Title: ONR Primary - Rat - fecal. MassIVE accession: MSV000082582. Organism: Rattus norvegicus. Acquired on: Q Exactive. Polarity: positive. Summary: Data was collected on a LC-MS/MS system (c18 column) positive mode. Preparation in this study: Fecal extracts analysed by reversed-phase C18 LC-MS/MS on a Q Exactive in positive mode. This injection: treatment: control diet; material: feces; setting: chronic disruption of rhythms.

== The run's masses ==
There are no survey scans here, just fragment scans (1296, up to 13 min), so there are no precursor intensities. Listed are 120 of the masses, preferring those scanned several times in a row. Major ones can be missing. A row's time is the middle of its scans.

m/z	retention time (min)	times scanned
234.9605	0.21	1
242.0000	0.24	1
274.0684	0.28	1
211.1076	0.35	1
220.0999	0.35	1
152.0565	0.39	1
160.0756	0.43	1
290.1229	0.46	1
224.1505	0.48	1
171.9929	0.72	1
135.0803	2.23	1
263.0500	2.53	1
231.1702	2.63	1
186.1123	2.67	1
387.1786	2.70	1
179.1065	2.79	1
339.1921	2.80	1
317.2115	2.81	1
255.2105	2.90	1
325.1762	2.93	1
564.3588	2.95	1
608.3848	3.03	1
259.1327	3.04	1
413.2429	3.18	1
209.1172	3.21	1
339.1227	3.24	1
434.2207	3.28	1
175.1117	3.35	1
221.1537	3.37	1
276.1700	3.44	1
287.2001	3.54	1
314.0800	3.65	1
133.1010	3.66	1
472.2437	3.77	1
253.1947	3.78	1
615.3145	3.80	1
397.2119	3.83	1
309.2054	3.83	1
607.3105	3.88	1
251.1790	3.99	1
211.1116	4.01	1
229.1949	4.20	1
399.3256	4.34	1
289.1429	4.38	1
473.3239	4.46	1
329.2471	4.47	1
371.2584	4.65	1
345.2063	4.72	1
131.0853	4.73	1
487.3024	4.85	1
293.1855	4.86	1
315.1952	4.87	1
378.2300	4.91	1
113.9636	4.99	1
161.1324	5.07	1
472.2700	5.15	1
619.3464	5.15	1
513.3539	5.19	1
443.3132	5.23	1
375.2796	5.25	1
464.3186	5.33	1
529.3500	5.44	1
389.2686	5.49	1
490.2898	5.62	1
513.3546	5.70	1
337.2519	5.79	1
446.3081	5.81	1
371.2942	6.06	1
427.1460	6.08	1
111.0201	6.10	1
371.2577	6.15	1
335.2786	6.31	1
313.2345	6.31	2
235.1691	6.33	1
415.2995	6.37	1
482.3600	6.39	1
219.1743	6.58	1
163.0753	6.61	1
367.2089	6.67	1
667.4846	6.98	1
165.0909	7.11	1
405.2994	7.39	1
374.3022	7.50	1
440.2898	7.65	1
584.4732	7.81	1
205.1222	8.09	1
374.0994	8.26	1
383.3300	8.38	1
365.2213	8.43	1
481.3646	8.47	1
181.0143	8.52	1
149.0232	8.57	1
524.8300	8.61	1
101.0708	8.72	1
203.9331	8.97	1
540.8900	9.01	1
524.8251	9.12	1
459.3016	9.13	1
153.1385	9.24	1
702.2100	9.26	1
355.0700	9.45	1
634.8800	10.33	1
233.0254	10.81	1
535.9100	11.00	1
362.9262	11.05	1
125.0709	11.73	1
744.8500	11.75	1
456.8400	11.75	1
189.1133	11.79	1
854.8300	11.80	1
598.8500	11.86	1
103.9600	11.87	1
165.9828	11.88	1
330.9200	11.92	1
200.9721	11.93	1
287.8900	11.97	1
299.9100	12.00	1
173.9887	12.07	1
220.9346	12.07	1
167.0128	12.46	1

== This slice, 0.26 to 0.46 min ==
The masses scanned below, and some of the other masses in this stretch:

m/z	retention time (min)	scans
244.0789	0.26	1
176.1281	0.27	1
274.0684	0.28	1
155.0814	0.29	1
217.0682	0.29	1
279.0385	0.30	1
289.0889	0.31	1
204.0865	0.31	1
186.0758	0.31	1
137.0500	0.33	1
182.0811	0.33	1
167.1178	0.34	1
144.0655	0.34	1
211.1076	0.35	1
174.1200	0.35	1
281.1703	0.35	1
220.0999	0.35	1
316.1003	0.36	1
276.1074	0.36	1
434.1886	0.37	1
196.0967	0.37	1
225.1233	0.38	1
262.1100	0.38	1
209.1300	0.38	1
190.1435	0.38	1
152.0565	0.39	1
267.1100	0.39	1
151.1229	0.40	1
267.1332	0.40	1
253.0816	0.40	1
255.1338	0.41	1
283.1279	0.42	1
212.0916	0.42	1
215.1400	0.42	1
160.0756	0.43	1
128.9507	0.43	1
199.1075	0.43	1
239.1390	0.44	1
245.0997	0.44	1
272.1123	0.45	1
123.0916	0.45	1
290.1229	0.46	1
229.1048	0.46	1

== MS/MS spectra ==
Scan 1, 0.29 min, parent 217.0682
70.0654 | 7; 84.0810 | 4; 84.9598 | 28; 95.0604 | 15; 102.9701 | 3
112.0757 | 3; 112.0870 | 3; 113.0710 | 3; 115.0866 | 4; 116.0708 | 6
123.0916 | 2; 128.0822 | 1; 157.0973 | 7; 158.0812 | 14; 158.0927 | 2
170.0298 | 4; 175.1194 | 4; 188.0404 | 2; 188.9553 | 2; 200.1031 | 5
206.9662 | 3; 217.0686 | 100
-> Small ions: 113.0710 C5H9N2O+, 112.0757 C6H10NO+, 95.0604 C5H7N2+, 70.0654 C4H8N+. Possible markers: 70.0654 (proline immonium).

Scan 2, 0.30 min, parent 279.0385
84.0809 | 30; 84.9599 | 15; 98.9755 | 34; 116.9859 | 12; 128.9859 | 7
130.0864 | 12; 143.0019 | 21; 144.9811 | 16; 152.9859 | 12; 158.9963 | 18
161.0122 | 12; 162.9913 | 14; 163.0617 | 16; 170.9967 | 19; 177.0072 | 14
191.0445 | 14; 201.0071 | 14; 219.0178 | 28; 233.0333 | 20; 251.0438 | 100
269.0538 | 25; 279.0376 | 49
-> Reads as calcium adduct ion (CaC8H15O8+). Confidence 0.55.

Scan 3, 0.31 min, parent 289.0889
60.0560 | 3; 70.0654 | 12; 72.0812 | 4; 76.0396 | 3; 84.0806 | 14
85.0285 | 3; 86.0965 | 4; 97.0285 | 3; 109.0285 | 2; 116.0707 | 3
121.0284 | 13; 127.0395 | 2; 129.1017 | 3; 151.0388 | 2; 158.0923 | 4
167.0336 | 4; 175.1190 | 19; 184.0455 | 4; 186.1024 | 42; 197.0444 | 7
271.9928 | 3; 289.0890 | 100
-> Small ions: 158.0923 C6H12N3O2+, 86.0965 C5H12N+, 84.0806 C5H10N+, 72.0812 C4H10N+, 70.0654 C4H8N+. Possible markers: 84.0806 (lysine or pipecolate immonium), 70.0654 (proline immonium).

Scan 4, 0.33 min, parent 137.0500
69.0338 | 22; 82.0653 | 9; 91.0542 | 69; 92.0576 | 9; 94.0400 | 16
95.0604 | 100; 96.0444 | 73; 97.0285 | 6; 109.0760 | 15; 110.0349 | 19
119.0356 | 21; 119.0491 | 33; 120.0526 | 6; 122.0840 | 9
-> Unknown.

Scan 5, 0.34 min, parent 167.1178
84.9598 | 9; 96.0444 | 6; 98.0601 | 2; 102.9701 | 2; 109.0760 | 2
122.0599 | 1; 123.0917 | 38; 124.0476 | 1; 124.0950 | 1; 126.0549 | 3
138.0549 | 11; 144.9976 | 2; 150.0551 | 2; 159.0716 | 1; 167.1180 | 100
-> The ion is C9H15N2O+. A better scan would help confirm this. Confidence 0.97.

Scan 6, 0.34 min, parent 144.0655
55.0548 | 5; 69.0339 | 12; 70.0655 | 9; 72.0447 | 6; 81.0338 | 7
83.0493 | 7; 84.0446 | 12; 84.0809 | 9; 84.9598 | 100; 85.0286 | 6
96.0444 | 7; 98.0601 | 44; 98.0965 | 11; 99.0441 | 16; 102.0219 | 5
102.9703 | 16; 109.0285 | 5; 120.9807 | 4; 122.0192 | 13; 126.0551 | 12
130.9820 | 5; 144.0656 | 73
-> Losses from the precursor: CH3NO to 99.0441, CH2O2 to 98.0601, C2H4O2 to 84.0446, C2H5NO2 to 69.0339. Peaks explained: 126.0551 C6H8NO2+, 99.0441 C5H7O2+, 98.0601 C5H8NO+, 84.0446 C4H6NO+, 70.0655 C4H8N+, 69.0339 C4H5O+. The ion is C6H10NO3+. Possibly formed in the source.

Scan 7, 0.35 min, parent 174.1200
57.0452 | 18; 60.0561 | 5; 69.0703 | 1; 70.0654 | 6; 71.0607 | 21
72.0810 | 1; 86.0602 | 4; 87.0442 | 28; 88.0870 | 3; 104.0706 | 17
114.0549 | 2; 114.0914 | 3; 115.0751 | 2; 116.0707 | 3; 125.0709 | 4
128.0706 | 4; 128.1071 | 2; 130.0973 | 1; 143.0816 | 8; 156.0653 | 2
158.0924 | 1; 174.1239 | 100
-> No confident match or formula.

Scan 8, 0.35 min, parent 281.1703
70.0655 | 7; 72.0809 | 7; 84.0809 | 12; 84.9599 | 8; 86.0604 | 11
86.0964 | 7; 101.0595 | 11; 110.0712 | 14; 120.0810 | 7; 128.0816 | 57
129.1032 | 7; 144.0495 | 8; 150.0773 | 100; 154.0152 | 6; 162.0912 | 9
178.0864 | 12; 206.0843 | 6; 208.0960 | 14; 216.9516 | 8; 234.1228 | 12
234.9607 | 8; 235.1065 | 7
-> Best ion formula, uncertain: C11H25N2O6+. Another ion of the same compound would help confirm this.

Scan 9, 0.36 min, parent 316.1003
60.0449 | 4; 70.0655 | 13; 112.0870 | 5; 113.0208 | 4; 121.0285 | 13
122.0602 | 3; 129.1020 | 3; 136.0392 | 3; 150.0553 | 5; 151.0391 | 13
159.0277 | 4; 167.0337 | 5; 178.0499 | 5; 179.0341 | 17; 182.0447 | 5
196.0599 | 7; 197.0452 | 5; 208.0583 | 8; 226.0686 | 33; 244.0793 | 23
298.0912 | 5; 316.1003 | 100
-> Losses from the precursor: H2O to 298.0912, C8H13NO5 to 113.0208. Likely N-Acetylmuramic Acid, CC(=O)NC1C(O)OC(CO)C(O)C1OC(C)C(=O)O or a close isomer (C11H19NO8, [M+Na]+). Confidence 0.81. Class: Organooxygen compounds.
Structure candidates for C11H19NO8 [M+Na]+, most likely first: N-Acetylmuramic Acid, CC(=O)NC1C(O)OC(CO)C(O)C1OC(C)C(=O)O 0.52 | CC(=O)NC1C(O)OC(CO)C(O)C1OC(=O)C(C)O 0.03 | not listed 0.45

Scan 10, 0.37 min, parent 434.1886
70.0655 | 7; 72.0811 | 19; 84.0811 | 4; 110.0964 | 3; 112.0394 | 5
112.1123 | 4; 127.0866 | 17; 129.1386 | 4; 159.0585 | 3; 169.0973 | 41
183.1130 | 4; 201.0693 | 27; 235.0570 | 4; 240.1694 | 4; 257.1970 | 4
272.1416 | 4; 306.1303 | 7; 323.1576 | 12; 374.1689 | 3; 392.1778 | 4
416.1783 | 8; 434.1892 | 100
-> Losses from the precursor: H2O to 416.1783, C2H2O to 392.1778. Assigned product ions: 323.1576 C12H27N4O2S2+, 169.0973 C8H13N2O2+, 127.0866 C6H11N2O+, 72.0811 C4H10N+. Likely formula C17H31N5O4S2 ([M+H]+, ion C17H32N5O4S2+). Confidence 0.87. Class: Carboxylic acids and derivatives.

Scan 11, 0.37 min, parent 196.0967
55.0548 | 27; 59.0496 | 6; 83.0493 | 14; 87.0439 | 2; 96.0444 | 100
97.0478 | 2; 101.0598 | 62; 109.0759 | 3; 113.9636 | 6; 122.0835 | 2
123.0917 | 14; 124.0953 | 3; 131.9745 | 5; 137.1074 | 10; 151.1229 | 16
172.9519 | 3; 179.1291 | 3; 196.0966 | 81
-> Likely formula C10H13NO3 ([M+H]+, ion C10H14NO3+). Confidence 0.75.
Structure candidates for C10H13NO3 [M+H]+, most likely first: 5-(4-oxo-1-pyridinyl)pentanoic acid, O=C(O)CCCCn1ccc(=O)cc1 0.10 | not listed 0.90

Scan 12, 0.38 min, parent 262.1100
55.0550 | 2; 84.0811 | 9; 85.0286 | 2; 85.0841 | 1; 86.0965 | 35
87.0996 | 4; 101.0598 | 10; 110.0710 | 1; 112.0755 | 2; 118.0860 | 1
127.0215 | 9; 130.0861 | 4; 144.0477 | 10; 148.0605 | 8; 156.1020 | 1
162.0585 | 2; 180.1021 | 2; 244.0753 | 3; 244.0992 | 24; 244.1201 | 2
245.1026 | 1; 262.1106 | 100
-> Losses from the precursor: H2O to 244.0992. Best ion formula, uncertain: C11H20NO4S+. A better scan would help confirm this. Confidence 0.74.

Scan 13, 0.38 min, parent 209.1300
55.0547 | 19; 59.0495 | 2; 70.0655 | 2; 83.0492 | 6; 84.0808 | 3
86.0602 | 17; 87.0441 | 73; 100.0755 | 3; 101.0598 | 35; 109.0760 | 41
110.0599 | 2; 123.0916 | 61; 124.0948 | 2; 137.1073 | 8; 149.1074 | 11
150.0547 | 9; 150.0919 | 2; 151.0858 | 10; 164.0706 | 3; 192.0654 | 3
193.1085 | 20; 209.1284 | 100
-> Small ions: 123.0916 C7H11N2+, 109.0760 C6H9N2+, 101.0598 C5H9O2+, 87.0441 C4H7O2+, 55.0547 C4H7+.

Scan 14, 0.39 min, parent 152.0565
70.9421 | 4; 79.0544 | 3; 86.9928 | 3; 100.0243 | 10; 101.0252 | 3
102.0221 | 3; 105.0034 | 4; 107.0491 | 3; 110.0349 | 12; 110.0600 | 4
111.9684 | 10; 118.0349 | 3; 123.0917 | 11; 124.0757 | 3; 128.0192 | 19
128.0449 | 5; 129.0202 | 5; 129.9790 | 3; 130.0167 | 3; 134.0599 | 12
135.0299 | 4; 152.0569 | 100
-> Losses from the precursor: NH3 to 135.0299. The ion is C5H6N5O+.

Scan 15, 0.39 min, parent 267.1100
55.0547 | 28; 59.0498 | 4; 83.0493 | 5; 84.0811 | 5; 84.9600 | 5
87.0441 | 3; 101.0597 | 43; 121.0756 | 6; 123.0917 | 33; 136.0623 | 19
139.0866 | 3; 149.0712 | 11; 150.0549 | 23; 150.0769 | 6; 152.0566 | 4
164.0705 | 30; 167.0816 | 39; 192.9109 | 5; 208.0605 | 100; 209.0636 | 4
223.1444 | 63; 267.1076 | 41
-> Small ions: 167.0816 C8H11N2O2+, 123.0917 C7H11N2+, 121.0756 C7H9N2+, 101.0597 C5H9O2+, 55.0547 C4H7+.

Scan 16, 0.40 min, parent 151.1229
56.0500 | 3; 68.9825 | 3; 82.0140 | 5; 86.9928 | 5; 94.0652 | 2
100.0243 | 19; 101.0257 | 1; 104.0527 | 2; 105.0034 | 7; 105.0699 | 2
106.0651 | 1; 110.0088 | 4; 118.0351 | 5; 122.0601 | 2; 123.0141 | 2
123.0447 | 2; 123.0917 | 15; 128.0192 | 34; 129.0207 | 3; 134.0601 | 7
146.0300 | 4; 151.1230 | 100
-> Losses from the precursor: C2H4 to 123.0917. The ion is C9H15N2+. A better scan would help confirm this.

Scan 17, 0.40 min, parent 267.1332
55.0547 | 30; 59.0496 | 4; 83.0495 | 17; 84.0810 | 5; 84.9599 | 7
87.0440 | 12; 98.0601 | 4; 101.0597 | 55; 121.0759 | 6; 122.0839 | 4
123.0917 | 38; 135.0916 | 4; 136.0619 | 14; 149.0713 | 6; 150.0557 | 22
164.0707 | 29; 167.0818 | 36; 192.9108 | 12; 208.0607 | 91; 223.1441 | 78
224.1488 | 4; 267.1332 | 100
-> Losses from the precursor: CO2 to 223.1441, C3H9N to 208.0607. Best ion formula, uncertain: C13H19N2O4+. Another ion of the same compound would help confirm this. Confidence 0.80.

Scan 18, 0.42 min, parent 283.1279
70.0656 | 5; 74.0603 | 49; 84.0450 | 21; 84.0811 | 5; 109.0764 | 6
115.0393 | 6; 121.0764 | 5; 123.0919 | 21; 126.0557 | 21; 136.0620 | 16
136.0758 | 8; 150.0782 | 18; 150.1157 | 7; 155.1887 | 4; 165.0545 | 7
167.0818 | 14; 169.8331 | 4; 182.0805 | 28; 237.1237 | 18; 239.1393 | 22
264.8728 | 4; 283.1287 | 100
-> Losses from the precursor: CO2 to 239.1393, CH2O2 to 237.1237, C6H10O5 to 121.0764. Fragments: 239.1393 C12H19N2O3+, 182.0805 C9H12NO3+, 126.0557 C6H8NO2+, 123.0919 C7H11N2+, 84.0450 C4H6NO+, 74.0603 C3H8NO+. Likely Thr-Tyr, CC(O)C(N)C(=O)NC(Cc1ccc(O)cc1)C(=O)O or a close isomer (C13H18N2O5, [M+H]+). Confidence 0.73. Class: Carboxylic acids and derivatives.

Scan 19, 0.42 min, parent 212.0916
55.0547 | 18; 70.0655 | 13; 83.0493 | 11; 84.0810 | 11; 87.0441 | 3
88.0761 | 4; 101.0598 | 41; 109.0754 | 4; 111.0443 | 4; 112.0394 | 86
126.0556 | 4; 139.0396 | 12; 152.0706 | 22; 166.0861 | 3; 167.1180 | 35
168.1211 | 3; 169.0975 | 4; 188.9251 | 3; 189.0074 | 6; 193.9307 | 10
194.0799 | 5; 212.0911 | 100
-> Losses from the precursor: C2H4O2 to 152.0706, C5H7NO3 to 83.0493. Likely formula C10H13NO4 ([M+H]+, ion C10H14NO4+). Confidence 0.81.

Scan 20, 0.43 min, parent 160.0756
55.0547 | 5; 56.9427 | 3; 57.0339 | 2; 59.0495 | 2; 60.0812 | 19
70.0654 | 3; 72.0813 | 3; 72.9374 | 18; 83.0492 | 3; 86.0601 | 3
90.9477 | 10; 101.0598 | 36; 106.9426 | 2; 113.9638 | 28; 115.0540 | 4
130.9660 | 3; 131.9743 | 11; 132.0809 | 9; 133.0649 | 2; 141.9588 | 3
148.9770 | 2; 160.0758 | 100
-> Losses from the precursor: CO to 132.0809, CH3NO to 115.0540. Fragment formulas: 132.0809 C9H10N+, 115.0540 C9H7+, 83.0492 C5H7O+, 55.0547 C4H7+. Best ion formula, uncertain: C10H10NO+.

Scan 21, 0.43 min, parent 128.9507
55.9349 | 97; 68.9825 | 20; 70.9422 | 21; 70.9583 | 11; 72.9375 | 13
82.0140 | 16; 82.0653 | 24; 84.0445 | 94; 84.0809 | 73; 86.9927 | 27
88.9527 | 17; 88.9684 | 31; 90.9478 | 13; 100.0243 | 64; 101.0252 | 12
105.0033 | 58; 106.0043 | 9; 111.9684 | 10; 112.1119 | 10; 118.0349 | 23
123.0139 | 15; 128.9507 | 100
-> Reads as iron adduct ion (FeC2H3NO2+). A better scan would help confirm this. Confidence 0.95.

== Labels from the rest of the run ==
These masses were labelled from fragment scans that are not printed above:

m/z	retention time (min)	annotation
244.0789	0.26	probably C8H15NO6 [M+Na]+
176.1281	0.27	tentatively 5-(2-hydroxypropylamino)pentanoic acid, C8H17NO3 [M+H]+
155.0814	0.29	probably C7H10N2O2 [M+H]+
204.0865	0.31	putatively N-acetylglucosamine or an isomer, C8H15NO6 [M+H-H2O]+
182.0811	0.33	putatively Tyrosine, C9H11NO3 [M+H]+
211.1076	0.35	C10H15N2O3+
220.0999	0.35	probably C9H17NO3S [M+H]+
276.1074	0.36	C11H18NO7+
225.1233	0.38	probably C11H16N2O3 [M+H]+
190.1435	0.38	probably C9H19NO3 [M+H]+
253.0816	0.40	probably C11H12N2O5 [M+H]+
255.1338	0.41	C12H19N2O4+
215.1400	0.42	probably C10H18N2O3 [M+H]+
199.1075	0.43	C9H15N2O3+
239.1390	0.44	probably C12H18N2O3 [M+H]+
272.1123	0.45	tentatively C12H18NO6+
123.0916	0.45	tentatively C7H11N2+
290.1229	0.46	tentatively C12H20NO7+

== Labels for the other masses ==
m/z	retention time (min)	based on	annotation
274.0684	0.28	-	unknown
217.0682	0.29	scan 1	unknown
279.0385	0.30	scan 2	probably a calcium adduct ion
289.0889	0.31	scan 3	unknown
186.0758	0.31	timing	probably [M+H-2H2O]+ of the molecule that gives 204.0865 (putatively N-acetylglucosamine or an isomer)
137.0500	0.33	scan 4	unknown
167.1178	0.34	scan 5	probably C9H15N2O+
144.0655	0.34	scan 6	probably C6H10NO3+
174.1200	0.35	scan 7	unknown
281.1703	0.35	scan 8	tentatively C11H25N2O6+
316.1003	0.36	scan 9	likely N-Acetylmuramic Acid or an isomer, C11H19NO8 [M+Na]+
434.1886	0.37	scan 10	probably C17H31N5O4S2 [M+H]+
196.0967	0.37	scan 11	probably C10H13NO3 [M+H]+
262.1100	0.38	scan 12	tentatively C11H20NO4S+
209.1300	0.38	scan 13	unknown
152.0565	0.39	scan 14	probably C5H6N5O+
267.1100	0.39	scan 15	unknown
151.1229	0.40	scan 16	probably C9H15N2+
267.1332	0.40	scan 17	tentatively C13H19N2O4+
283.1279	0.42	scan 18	likely Thr-Tyr or an isomer, C13H18N2O5 [M+H]+
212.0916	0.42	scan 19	probably C10H13NO4 [M+H]+
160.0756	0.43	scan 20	tentatively C10H10NO+
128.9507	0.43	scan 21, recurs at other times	probably an iron adduct ion (perhaps background, or a peak's tail)
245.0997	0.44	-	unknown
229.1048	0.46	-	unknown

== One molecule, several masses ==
- At 0.31 min, 2 masses probably come from one molecule, putatively N-acetylglucosamine or an isomer (C8H15NO6): 204.0865 [M+H-H2O]+ and 186.0758 [M+H-2H2O]+.